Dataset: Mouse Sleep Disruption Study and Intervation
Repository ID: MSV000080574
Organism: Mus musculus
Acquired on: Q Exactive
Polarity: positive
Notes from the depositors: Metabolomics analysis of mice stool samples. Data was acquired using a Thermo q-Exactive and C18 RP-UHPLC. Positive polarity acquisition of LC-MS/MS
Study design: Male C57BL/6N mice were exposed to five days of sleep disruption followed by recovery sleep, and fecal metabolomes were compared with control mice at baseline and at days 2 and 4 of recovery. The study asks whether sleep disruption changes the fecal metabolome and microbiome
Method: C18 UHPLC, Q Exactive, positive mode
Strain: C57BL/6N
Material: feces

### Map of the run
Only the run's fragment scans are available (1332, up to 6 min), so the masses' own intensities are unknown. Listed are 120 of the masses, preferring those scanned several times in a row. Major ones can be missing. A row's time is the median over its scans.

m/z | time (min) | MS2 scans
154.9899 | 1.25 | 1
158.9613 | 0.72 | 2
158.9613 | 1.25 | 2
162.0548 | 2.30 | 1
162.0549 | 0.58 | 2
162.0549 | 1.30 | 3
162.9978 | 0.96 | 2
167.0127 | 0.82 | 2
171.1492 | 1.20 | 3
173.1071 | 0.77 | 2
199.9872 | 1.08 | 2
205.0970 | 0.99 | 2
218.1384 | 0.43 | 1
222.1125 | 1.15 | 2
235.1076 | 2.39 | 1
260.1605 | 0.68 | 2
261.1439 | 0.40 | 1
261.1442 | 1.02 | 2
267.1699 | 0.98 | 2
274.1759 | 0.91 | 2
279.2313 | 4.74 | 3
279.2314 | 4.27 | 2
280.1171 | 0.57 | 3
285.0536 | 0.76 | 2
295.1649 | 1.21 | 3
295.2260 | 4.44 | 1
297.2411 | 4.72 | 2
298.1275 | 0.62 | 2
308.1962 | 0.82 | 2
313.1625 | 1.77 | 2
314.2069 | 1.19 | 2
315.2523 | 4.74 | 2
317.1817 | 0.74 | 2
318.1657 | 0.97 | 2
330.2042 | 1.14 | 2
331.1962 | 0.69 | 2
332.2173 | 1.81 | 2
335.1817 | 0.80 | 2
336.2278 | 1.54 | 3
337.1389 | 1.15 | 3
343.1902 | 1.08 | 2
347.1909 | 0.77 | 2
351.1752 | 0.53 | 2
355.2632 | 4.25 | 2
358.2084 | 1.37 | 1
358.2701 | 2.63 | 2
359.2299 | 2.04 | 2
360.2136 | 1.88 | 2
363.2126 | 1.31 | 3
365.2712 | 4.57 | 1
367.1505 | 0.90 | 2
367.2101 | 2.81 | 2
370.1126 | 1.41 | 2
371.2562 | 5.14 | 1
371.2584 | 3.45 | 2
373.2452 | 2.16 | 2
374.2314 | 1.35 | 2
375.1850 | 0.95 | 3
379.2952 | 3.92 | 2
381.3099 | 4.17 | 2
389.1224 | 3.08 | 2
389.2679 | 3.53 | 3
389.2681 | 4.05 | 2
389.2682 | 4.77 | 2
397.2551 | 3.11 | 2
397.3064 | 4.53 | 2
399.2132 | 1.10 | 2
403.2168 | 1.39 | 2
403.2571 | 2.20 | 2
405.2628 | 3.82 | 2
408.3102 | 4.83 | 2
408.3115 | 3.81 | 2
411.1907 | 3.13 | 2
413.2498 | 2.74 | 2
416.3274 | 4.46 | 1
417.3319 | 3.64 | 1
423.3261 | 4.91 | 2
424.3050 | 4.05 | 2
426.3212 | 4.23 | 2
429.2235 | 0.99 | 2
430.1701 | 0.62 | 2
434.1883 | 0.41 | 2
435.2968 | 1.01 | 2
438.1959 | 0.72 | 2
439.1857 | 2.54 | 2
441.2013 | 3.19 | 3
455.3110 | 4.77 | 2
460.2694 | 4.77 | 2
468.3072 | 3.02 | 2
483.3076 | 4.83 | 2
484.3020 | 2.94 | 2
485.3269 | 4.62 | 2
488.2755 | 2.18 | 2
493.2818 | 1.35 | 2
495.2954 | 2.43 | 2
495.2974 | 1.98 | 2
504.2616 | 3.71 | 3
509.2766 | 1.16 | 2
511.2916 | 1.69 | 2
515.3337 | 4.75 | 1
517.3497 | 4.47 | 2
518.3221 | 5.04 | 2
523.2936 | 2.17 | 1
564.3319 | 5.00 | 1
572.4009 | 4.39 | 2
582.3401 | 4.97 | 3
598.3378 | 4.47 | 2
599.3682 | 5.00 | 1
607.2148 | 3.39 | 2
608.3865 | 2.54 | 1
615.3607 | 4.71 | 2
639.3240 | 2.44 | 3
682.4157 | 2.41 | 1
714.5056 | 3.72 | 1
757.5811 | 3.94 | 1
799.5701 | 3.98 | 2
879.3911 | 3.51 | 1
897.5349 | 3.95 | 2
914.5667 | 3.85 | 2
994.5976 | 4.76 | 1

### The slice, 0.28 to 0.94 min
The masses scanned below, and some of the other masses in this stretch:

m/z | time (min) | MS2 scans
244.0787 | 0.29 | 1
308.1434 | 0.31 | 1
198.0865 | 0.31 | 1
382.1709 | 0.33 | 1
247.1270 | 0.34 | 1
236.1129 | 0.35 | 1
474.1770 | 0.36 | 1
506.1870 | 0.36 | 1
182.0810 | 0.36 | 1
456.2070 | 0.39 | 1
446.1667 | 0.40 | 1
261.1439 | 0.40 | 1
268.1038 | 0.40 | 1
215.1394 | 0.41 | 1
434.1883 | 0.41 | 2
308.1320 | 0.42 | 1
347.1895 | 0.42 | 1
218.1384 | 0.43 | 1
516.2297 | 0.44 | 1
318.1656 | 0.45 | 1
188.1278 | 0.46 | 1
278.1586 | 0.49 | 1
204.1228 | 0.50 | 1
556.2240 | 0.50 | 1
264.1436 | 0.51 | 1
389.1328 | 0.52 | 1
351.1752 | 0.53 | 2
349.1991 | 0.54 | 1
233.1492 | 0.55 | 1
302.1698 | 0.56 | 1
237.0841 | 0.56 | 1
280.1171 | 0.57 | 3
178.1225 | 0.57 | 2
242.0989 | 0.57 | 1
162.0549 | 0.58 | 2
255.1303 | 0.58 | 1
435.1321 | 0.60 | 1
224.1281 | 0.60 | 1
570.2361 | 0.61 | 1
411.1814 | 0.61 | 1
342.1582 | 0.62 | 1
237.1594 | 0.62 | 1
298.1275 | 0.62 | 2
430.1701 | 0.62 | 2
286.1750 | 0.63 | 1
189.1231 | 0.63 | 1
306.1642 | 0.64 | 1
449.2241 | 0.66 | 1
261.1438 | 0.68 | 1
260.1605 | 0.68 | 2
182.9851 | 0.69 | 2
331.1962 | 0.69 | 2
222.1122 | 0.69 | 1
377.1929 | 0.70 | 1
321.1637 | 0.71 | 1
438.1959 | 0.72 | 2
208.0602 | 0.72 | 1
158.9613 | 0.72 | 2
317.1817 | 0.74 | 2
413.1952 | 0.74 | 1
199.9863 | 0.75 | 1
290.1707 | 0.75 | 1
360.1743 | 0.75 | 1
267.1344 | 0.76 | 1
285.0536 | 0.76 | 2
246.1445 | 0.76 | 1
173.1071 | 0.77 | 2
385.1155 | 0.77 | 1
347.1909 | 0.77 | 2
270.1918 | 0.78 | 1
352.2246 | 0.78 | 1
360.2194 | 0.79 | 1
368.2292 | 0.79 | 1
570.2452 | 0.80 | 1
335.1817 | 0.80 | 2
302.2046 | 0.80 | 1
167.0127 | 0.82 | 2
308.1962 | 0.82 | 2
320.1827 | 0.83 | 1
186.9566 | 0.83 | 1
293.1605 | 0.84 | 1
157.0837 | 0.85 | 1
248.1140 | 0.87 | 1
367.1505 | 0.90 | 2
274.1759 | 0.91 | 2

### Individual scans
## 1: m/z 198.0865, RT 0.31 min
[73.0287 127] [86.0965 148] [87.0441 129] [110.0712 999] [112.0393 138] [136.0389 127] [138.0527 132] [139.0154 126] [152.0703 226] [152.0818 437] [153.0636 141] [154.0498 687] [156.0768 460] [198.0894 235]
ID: C8H11N3O3, seen as [M+H]+. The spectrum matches N-Acetylhistidine, CC(=O)NC(Cc1c[nH]cn1)C(=O)O (MSI level 2).
Fragment ions: 198.0894 C8H12N3O3+ precursor; 156.0768 C6H10N3O2+; 154.0498 C7H8NO3+; 152.0818 C7H10N3O+; 136.0389 C7H6NO2+; 112.0393 C5H6NO2+; 110.0712 C5H8N3+ histidine immonium; 87.0441 C4H7O2+; 86.0965 C5H12N+; 73.0287 C3H5O2+

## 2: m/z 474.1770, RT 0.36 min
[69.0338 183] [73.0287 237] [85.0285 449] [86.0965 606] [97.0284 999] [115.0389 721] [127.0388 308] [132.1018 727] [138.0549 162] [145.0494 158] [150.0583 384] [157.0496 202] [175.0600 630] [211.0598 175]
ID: Composition C17H32NO14+; not identified further.
Fragment ions: 211.0598 C10H11O5+; 175.0600 C7H11O5+; 157.0496 C7H9O4+; 145.0494 C6H9O4+; 127.0388 C6H7O3+; 115.0389 C5H7O3+; 97.0284 C5H5O2+; 85.0285 C4H5O2+; 73.0287 C3H5O2+; 69.0338 C4H5O+

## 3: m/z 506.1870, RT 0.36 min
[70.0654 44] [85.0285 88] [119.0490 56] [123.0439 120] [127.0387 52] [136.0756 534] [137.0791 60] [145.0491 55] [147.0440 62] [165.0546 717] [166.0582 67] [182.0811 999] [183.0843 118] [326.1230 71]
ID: Likely formula C21H31NO13 ([M+H]+, ion C21H32NO13+).
Fragment ions: 326.1230 C15H20NO7+; 182.0811 C9H12NO3+; 165.0546 C9H9O3+; 147.0440 C9H7O2+; 145.0491 C6H9O4+; 136.0756 C8H10NO+; 127.0387 C6H7O3+; 123.0439 C7H7O2+; 119.0490 C8H7O+; 85.0285 C4H5O2+; 70.0654 C4H8N+

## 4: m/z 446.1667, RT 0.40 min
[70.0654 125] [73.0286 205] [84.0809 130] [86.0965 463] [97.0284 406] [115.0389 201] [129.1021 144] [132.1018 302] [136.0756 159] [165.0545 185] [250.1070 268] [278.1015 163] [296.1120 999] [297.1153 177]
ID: Likely formula C19H27NO11 ([M+H]+, ion C19H28NO11+).
Fragment ions: 296.1120 C14H18NO6+; 278.1015 C14H16NO5+; 250.1070 C13H16NO4+; 165.0545 C9H9O3+; 136.0756 C8H10NO+; 132.1018 C6H14NO2+; 115.0389 C5H7O3+; 97.0284 C5H5O2+; 86.0965 C5H12N+; 84.0809 C5H10N+; 73.0286 C3H5O2+; 70.0654 C4H8N+

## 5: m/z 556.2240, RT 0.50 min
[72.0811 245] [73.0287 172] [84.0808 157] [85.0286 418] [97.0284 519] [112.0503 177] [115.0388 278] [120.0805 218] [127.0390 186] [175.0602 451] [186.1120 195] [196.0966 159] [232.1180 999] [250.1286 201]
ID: Composition C22H38NO15+; not identified further.
Fragment ions: 250.1286 C10H20NO6+; 232.1180 C10H18NO5+; 196.0966 C10H14NO3+; 186.1120 C9H16NO3+; 175.0602 C7H11O5+; 127.0390 C6H7O3+; 120.0805 C8H10N+; 115.0388 C5H7O3+; 97.0284 C5H5O2+; 85.0286 C4H5O2+; 84.0808 C5H10N+; 73.0287 C3H5O2+; 72.0811 C4H10N+

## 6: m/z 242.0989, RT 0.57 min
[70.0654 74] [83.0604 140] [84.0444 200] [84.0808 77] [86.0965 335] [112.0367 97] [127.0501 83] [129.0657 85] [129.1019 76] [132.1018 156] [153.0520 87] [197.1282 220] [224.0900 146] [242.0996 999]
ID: [M+Na]+ of C9H17NO5, probably pantothenic acid, CC(C)(CO)C(O)C(=O)NCCC(=O)O.
Fragment ions: 242.0996 C9H17NNaO5+ precursor; 224.0900 C9H15NNaO4+; 153.0520 C6H10NaO3+; 132.1018 C6H14NO2+; 112.0367 C3H7NNaO2+; 86.0965 C5H12N+; 84.0808 C5H10N+; 84.0444 C4H6NO+; 70.0654 C4H8N+
Candidates for C9H17NO5 [M+Na]+, with the chance of each: pantothenic acid, CC(C)(CO)C(O)C(=O)NCCC(=O)O (73%); not listed (27%)

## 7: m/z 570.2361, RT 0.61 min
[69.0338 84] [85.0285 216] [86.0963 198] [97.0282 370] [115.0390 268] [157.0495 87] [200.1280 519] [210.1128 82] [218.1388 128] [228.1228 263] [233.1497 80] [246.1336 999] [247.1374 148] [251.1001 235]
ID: Likely formula C23H39NO15 ([M+H]+, ion C23H40NO15+).
Fragment ions: 246.1336 C11H20NO5+; 228.1228 C11H18NO4+; 218.1388 C10H20NO4+; 210.1128 C11H16NO3+; 200.1280 C10H18NO3+; 157.0495 C7H9O4+; 115.0390 C5H7O3+; 97.0282 C5H5O2+; 86.0963 C5H12N+; 85.0285 C4H5O2+; 69.0338 C4H5O+

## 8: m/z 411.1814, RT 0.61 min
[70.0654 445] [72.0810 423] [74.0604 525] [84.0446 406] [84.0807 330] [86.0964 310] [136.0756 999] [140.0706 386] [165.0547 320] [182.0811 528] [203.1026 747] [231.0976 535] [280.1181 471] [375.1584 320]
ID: Small ions: 86.0964 C5H12N+, 84.0807 C5H10N+, 84.0446 C4H6NO+, 74.0604 C3H8NO+, 72.0810 C4H10N+, 70.0654 C4H8N+. Commonly read as 86.0964 (leucine or isoleucine immonium), 84.0807 (lysine or pipecolate immonium), 84.0446 (glutamate or glutamine fragment), though other structures fit.

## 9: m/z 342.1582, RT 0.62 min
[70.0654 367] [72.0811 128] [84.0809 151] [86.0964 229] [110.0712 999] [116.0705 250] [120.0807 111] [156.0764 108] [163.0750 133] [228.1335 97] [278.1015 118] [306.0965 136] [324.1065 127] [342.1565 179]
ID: Composition C17H20N5O3+; not identified further.
Fragment ions: 342.1565 C17H20N5O3+ precursor; 163.0750 C10H11O2+; 156.0764 C6H10N3O2+; 120.0807 C8H10N+; 116.0705 C5H10NO2+; 110.0712 C5H8N3+; 86.0964 C5H12N+; 84.0809 C5H10N+; 72.0811 C4H10N+; 70.0654 C4H8N+

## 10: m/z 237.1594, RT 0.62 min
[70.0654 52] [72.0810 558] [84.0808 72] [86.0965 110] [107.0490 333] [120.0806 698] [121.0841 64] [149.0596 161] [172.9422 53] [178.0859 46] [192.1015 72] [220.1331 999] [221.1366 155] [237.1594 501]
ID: [M+H]+ of C13H20N2O2; best candidate, uncertain: N-(4-aminobutyl)-3-(4-hydroxyphenyl)propanimidic acid, NCCCCNC(=O)CCc1ccc(O)cc1.
Fragment ions: 237.1594 C13H21N2O2+ precursor; 220.1331 C13H18NO2+; 192.1015 C11H14NO2+; 178.0859 C10H12NO2+; 149.0596 C9H9O2+; 120.0806 C8H10N+; 107.0490 C7H7O+; 86.0965 C5H12N+; 84.0808 C5H10N+; 72.0810 C4H10N+; 70.0654 C4H8N+
Candidates for C13H20N2O2 [M+H]+, with the chance of each: N-(4-aminobutyl)-3-(4-hydroxyphenyl)propanimidic acid, NCCCCNC(=O)CCc1ccc(O)cc1 (64%); N-(4-aminobutyl)-3-(2-hydroxyphenyl)propanamide, NCCCCNC(=O)CCc1ccccc1O (5%); not listed (31%)

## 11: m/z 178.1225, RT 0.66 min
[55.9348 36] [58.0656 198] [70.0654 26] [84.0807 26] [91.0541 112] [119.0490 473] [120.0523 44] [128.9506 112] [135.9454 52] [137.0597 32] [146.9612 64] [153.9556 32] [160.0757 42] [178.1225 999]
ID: [M]+ of C11H16NO, probably trimethyl(phenacyl)azanium, C[N+](C)(C)CC(=O)c1ccccc1.
Fragment ions: 178.1225 C11H16NO+ precursor; 119.0490 C8H7O+ from *CC(=O)c1ccccc1; 91.0541 C7H7+; 84.0807 C5H10N+; 70.0654 C4H8N+; 58.0656 C3H8N+ dimethyliminium
Candidates for C11H16NO [M]+, with the chance of each: trimethyl(phenacyl)azanium, C[N+](C)(C)CC(=O)c1ccccc1 (75%); not listed (25%)

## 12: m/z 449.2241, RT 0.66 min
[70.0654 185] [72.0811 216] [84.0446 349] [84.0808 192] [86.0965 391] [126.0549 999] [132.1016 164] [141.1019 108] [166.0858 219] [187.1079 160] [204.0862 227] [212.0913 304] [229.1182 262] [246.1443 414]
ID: Likely formula C18H32N4O9 ([M+H]+, ion C18H33N4O9+).
Fragment ions: 246.1443 C10H20N3O4+; 229.1182 C10H17N2O4+; 212.0913 C10H14NO4+; 204.0862 C8H14NO5+; 187.1079 C8H15N2O3+; 166.0858 C9H12NO2+; 141.1019 C7H13N2O+; 132.1016 C6H14NO2+; 126.0549 C6H8NO2+; 86.0965 C5H12N+; 84.0808 C5H10N+; 84.0446 C4H6NO+; 72.0811 C4H10N+; 70.0654 C4H8N+
Candidates for C18H32N4O9 [M+H]+, with the chance of each: CC(=O)NC1C(NC(=O)CC(N)C(=O)NC(CC(C)C)C(=O)O)OC(CO)C(O)C1O (in silico) (10%); CCC(C)C(NC(=O)C(N)CC(=O)NC1OC(CO)C(O)C(O)C1NC(C)=O)C(=O)O (in silico) (3%); not listed (87%)

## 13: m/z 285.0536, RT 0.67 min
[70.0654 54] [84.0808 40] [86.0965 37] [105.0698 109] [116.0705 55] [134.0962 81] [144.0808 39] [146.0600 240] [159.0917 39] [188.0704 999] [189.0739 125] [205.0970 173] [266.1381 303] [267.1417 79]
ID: [M+H]+ of C11H12N2O5S, probably 3-(1H-indol-3-yl)-2-(sulfoamino)propanoic acid, O=C(O)C(Cc1c[nH]c2ccccc12)NS(=O)(=O)O.
Fragment ions: 205.0970 C11H13N2O2+ from *NC(Cc1c[nH]c2ccccc12)C(=O)O; 188.0704 C11H10NO2+ from *C(Cc1c[nH]c2ccccc12)C(=O)O; 146.0600 C9H8NO+; 134.0962 C9H12N+; 116.0705 C5H10NO2+; 105.0698 C8H9+; 84.0808 C5H10N+; 70.0654 C4H8N+
Candidates for C11H12N2O5S [M+H]+, with the chance of each: 3-(1H-indol-3-yl)-2-(sulfoamino)propanoic acid, O=C(O)C(Cc1c[nH]c2ccccc12)NS(=O)(=O)O (72%); not listed (28%)

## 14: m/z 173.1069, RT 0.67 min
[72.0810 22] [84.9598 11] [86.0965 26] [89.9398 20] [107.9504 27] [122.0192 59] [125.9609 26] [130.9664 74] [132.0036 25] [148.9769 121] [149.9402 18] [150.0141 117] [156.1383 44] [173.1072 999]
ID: Small ions: 72.0810 C4H10N+.

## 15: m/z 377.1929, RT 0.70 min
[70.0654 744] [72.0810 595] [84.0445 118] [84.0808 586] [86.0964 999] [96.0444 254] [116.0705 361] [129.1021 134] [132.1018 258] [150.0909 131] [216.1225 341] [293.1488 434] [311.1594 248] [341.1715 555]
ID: Ion formula probably C16H29N2O8+. This scan alone may not settle the call.
Fragment ions: 341.1715 C16H25N2O6+; 311.1594 C15H23N2O5+; 293.1488 C15H21N2O4+; 216.1225 C10H18NO4+; 150.0909 C9H12NO+; 132.1018 C6H14NO2+; 129.1021 C6H13N2O+; 116.0705 C5H10NO2+; 96.0444 C5H6NO+; 86.0964 C5H12N+; 84.0808 C5H10N+; 84.0445 C4H6NO+; 72.0810 C4H10N+; 70.0654 C4H8N+

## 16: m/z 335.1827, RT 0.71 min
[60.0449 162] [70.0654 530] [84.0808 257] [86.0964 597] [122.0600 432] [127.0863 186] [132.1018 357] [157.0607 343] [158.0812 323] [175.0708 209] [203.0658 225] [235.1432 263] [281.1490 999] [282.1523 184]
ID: Ion formula probably C14H27N2O7+.
Fragment ions: 281.1490 C14H21N2O4+; 235.1432 C13H19N2O2+; 203.0658 C7H11N2O5+; 175.0708 C6H11N2O4+; 158.0812 C7H12NO3+; 157.0607 C6H9N2O3+; 132.1018 C6H14NO2+; 127.0863 C6H11N2O+; 122.0600 C7H8NO+; 86.0964 C5H12N+; 84.0808 C5H10N+; 70.0654 C4H8N+; 60.0449 C2H6NO+

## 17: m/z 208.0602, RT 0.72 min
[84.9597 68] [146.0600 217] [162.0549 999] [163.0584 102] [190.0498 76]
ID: Likely formula C10H9NO4 ([M+H]+, ion C10H10NO4+).
Fragment ions: 190.0498 C10H8NO3+; 162.0549 C9H8NO2+; 146.0600 C9H8NO+

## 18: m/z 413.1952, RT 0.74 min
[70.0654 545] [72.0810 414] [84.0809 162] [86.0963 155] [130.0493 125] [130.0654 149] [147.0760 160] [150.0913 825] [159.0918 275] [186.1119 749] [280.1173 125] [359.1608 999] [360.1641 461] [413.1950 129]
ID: Small ions: 147.0760 C5H11N2O3+, 130.0654 C9H8N+, 130.0493 C5H8NO3+, 86.0963 C5H12N+, 84.0809 C5H10N+, 72.0810 C4H10N+, 70.0654 C4H8N+. Commonly read as 86.0963 (leucine or isoleucine immonium), 84.0809 (lysine or pipecolate immonium), 70.0654 (proline immonium), though other structures fit.

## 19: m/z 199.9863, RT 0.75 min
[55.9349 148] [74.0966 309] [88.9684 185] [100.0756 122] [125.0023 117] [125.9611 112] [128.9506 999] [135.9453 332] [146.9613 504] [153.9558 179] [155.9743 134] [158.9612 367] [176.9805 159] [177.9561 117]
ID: Reads as inorganic or metal-containing ion.

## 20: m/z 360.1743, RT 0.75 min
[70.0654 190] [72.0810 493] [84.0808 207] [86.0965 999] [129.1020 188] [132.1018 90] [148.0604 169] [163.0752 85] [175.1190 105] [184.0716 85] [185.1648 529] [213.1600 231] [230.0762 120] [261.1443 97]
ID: Ion formula probably C15H26N3O7+.
Fragment ions: 261.1443 C11H21N2O5+; 230.0762 C8H12N3O5+; 213.1600 C11H21N2O2+; 185.1648 C10H21N2O+; 184.0716 C7H10N3O3+; 163.0752 C10H11O2+; 148.0604 C5H10NO4+; 132.1018 C6H14NO2+; 129.1020 C6H13N2O+; 86.0965 C5H12N+; 84.0808 C5H10N+; 72.0810 C4H10N+; 70.0654 C4H8N+

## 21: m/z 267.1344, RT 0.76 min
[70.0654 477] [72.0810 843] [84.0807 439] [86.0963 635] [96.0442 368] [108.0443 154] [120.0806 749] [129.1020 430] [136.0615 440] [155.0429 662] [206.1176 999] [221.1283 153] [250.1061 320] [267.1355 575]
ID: Likely formula C13H18N2O4 ([M+H]+, ion C13H19N2O4+).
Fragment ions: 267.1355 C13H19N2O4+ precursor; 250.1061 C13H16NO4+; 221.1283 C12H17N2O2+; 206.1176 C12H16NO2+; 129.1020 C6H13N2O+; 120.0806 C8H10N+; 108.0443 C6H6NO+; 96.0442 C5H6NO+; 86.0963 C5H12N+; 84.0807 C5H10N+; 72.0810 C4H10N+; 70.0654 C4H8N+

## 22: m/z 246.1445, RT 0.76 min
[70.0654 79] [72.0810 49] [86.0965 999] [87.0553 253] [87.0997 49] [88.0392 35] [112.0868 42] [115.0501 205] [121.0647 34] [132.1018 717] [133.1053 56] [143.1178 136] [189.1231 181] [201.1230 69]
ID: Tentatively Gly-Gly-Leu, CC(C)CC(NC(=O)CNC(=O)CN)C(=O)O or a related isomer (C10H19N3O4, [M+H]+). Likely class: Carboxylic acids and derivatives.
Fragment ions: 201.1230 C9H17N2O3+; 189.1231 C8H17N2O3+; 143.1178 C7H15N2O+; 132.1018 C6H14NO2+; 115.0501 C4H7N2O2+; 112.0868 C5H10N3+; 87.0553 C3H7N2O+; 86.0965 C5H12N+; 72.0810 C4H10N+; 70.0654 C4H8N+

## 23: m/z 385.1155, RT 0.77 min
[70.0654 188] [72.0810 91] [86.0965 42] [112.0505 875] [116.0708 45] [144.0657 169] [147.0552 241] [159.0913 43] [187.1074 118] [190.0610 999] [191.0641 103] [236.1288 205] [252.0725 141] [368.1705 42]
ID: Small ions: 144.0657 C6H10NO3+, 72.0810 C4H10N+, 70.0654 C4H8N+. Commonly read as 70.0654 (proline immonium), though other structures fit.

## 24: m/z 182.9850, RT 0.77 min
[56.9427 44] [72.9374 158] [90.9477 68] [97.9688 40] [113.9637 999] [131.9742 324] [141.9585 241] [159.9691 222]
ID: Reads as inorganic or metal-containing ion.

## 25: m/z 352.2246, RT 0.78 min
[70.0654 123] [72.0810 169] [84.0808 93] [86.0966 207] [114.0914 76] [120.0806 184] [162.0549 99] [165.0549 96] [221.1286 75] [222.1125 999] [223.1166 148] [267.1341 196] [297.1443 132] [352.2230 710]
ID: Likely formula C18H29N3O4 ([M+H]+, ion C18H30N3O4+).
Fragment ions: 352.2230 C18H30N3O4+ precursor; 267.1341 C13H19N2O4+; 222.1125 C12H16NO3+; 221.1286 C12H17N2O2+; 165.0549 C9H9O3+; 162.0549 C9H8NO2+; 120.0806 C8H10N+; 114.0914 C6H12NO+; 86.0966 C5H12N+; 84.0808 C5H10N+; 72.0810 C4H10N+; 70.0654 C4H8N+
Candidates for C18H29N3O4 [M+H]+, with the chance of each: CC(=O)NCCCCNCCCNC(=O)CCc1ccc(O)c(O)c1 (in silico) (15%); CC(=O)NCCCNCCCCNC(=O)CCc1ccc(O)c(O)c1 (in silico) (6%); not listed (79%)

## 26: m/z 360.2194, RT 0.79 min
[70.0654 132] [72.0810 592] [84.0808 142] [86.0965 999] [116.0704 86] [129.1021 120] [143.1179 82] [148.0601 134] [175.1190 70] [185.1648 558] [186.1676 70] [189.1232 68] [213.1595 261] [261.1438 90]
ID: Small ions: 116.0704 C5H10NO2+, 86.0965 C5H12N+, 84.0808 C5H10N+, 72.0810 C4H10N+, 70.0654 C4H8N+.

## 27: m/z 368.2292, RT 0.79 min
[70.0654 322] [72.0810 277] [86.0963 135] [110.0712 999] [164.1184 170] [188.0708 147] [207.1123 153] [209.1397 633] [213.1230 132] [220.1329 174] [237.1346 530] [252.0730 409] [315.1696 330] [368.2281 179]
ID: Likely formula C17H29N5O4 ([M+H]+, ion C17H30N5O4+).
Fragment ions: 368.2281 C17H30N5O4+ precursor; 237.1346 C11H17N4O2+; 220.1329 C13H18NO2+; 213.1230 C10H17N2O3+; 209.1397 C10H17N4O+; 207.1123 C11H15N2O2+; 188.0708 C11H10NO2+; 164.1184 C9H14N3+; 110.0712 C5H8N3+; 86.0963 C5H12N+; 72.0810 C4H10N+; 70.0654 C4H8N+

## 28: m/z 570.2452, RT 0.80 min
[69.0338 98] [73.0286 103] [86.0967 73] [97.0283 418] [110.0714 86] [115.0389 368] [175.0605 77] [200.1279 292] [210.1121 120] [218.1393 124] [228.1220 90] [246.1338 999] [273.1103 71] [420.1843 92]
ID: Small ions: 115.0389 C5H7O3+, 86.0967 C5H12N+, 73.0286 C3H5O2+, 69.0338 C4H5O+.

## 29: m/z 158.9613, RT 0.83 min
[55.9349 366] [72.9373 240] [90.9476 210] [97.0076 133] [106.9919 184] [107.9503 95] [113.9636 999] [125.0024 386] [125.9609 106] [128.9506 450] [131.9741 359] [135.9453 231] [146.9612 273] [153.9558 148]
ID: Reads as salt cluster ion.

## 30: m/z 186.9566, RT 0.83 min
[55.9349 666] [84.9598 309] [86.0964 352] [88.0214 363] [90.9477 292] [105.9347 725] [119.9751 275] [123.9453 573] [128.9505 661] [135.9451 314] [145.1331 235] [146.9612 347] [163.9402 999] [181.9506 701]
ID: Reads as inorganic or metal-containing ion.

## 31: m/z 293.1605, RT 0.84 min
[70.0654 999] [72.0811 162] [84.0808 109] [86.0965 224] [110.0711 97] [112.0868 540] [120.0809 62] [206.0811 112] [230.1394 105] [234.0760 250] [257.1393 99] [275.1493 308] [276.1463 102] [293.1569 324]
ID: Precursor loses H2O to 275.1493. Candidate ion formulas, none certain: C14H21N4O3+, score 0.87. Top candidate: [M+H]+ of C14H20N4O3. Assuming C14H21N4O3+: assigned product ions: 275.1493 C14H19N4O2+, 257.1393 C14H17N4O+, 206.0811 C11H12NO3+, 120.0809 C8H10N+, 112.0868 C5H10N3+, 110.0711 C5H8N3+, 86.0965 C5H12N+, 84.0808 C5H10N+, 72.0811 C4H10N+, 70.0654 C4H8N+.

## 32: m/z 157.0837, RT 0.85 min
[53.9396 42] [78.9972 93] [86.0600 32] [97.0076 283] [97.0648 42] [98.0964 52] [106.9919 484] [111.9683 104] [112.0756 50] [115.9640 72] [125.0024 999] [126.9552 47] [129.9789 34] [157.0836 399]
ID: Ion formula probably C6H14NaO3+. This scan alone may not settle the call. Some main peaks are unassigned, so the spectrum may be mixed.

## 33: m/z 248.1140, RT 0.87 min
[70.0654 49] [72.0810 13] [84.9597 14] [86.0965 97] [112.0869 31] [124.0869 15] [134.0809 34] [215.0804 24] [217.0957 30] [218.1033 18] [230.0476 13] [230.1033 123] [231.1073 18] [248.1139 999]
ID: Precursor loses H2O to 230.1033, CH2O to 218.1033. Small ions: 134.0809 C5H12NO3+, 86.0965 C5H12N+, 72.0810 C4H10N+, 70.0654 C4H8N+. Commonly read as 86.0965 (leucine or isoleucine immonium), 70.0654 (proline immonium), though other structures fit. Candidate ion formulas, none certain: C10H18NO6+, score 0.30.

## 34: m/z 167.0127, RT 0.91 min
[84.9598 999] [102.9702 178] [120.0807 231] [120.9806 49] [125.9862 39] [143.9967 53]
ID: Reads as calcium adduct ion (CaC5H7N2O2+).

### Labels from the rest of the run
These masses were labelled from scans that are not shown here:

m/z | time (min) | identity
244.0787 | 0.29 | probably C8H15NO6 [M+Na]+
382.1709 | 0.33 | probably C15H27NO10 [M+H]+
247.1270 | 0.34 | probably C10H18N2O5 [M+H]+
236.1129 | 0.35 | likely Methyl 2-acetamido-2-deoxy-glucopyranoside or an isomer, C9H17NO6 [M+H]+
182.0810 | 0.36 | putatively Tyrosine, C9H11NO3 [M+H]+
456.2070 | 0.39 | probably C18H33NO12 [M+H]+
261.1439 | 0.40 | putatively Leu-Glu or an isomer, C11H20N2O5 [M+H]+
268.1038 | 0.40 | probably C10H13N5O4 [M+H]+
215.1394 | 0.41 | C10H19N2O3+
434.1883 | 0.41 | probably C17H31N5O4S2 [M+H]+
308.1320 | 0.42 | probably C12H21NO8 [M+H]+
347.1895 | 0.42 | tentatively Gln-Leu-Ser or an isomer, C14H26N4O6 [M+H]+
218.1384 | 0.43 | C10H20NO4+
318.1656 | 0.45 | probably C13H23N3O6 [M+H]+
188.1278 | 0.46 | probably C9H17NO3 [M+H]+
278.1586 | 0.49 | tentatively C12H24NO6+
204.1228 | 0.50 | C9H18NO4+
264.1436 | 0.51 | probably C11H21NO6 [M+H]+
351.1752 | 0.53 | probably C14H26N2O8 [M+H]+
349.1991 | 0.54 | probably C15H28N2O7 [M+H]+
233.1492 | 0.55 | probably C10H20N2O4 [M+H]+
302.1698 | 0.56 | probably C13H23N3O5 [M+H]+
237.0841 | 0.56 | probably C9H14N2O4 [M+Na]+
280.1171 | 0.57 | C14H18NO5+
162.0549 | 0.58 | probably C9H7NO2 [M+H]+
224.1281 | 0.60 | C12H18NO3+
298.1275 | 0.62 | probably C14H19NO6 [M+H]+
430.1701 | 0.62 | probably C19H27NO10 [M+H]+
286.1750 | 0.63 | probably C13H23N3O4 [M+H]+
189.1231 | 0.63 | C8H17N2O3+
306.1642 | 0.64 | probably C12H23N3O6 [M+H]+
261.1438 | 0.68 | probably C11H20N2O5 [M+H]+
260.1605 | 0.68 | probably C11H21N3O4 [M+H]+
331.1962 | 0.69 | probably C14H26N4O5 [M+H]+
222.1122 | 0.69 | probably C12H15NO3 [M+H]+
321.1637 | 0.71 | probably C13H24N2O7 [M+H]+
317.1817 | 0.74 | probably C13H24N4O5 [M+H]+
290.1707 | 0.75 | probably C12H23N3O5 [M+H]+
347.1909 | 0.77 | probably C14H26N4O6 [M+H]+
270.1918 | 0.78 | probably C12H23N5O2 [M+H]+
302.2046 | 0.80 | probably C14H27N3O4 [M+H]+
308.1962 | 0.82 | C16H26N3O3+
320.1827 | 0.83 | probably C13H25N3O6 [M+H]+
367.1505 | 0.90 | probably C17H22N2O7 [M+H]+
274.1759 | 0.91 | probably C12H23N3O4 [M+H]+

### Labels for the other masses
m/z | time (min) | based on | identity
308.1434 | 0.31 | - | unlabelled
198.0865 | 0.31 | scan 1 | putatively N-Acetylhistidine, C8H11N3O3 [M+H]+
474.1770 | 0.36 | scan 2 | C17H32NO14+
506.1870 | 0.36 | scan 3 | probably C21H31NO13 [M+H]+
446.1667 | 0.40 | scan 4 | probably C19H27NO11 [M+H]+
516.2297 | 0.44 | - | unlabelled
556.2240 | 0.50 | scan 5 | C22H38NO15+
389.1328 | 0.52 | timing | probably [M+K]+ of the molecule that gives 351.1752 (C14H26N2O8)
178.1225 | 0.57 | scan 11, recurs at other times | likely trimethyl(phenacyl)azanium, C11H16NO [M]+ (perhaps background, or a peak's tail)
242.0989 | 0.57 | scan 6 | likely pantothenic acid, C9H17NO5 [M+Na]+
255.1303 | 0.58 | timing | probably [M+Na]+ of the molecule that gives 233.1492 (C10H20N2O4)
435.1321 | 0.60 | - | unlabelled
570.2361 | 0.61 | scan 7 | probably C23H39NO15 [M+H]+
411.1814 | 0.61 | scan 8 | unlabelled
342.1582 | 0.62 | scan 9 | C17H20N5O3+
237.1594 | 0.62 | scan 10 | tentatively N-(4-aminobutyl)-3-(4-hydroxyphenyl)propanimidic acid, C13H20N2O2 [M+H]+
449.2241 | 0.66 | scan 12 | probably C18H32N4O9 [M+H]+
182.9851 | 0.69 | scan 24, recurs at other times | probably an inorganic or metal-containing ion (perhaps background, or a peak's tail)
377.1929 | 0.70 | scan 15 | tentatively C16H29N2O8+
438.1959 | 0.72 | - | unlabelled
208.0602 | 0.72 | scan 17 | probably C10H9NO4 [M+H]+
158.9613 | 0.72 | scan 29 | probably a salt cluster ion
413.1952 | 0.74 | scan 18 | unlabelled
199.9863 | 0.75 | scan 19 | probably an inorganic or metal-containing ion
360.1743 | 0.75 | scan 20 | tentatively C15H26N3O7+
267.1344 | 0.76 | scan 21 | probably C13H18N2O4 [M+H]+
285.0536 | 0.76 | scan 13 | likely 3-(1H-indol-3-yl)-2-(sulfoamino)propanoic acid, C11H12N2O5S [M+H]+
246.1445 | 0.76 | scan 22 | tentatively Gly-Gly-Leu or an isomer, C10H19N3O4 [M+H]+
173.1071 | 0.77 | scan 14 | unlabelled
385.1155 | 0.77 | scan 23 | unlabelled
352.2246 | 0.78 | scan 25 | probably C18H29N3O4 [M+H]+
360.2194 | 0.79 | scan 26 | unlabelled
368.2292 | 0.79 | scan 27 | probably C17H29N5O4 [M+H]+
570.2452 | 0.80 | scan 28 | unlabelled
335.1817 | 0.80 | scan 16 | tentatively C14H27N2O7+
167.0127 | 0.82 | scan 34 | probably a calcium adduct ion
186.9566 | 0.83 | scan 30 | probably an inorganic or metal-containing ion
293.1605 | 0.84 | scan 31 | unlabelled
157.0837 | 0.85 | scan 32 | tentatively C6H14NaO3+ (the spectrum may be mixed)
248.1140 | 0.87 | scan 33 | unlabelled

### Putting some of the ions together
- At 0.53 min, 2 masses probably come from one molecule, C14H26N2O8: 351.1752 [M+H]+ and 389.1328 [M+K]+.
- At 0.55 min, 2 masses probably come from one molecule, C10H20N2O4: 233.1492 [M+H]+ and 255.1303 [M+Na]+.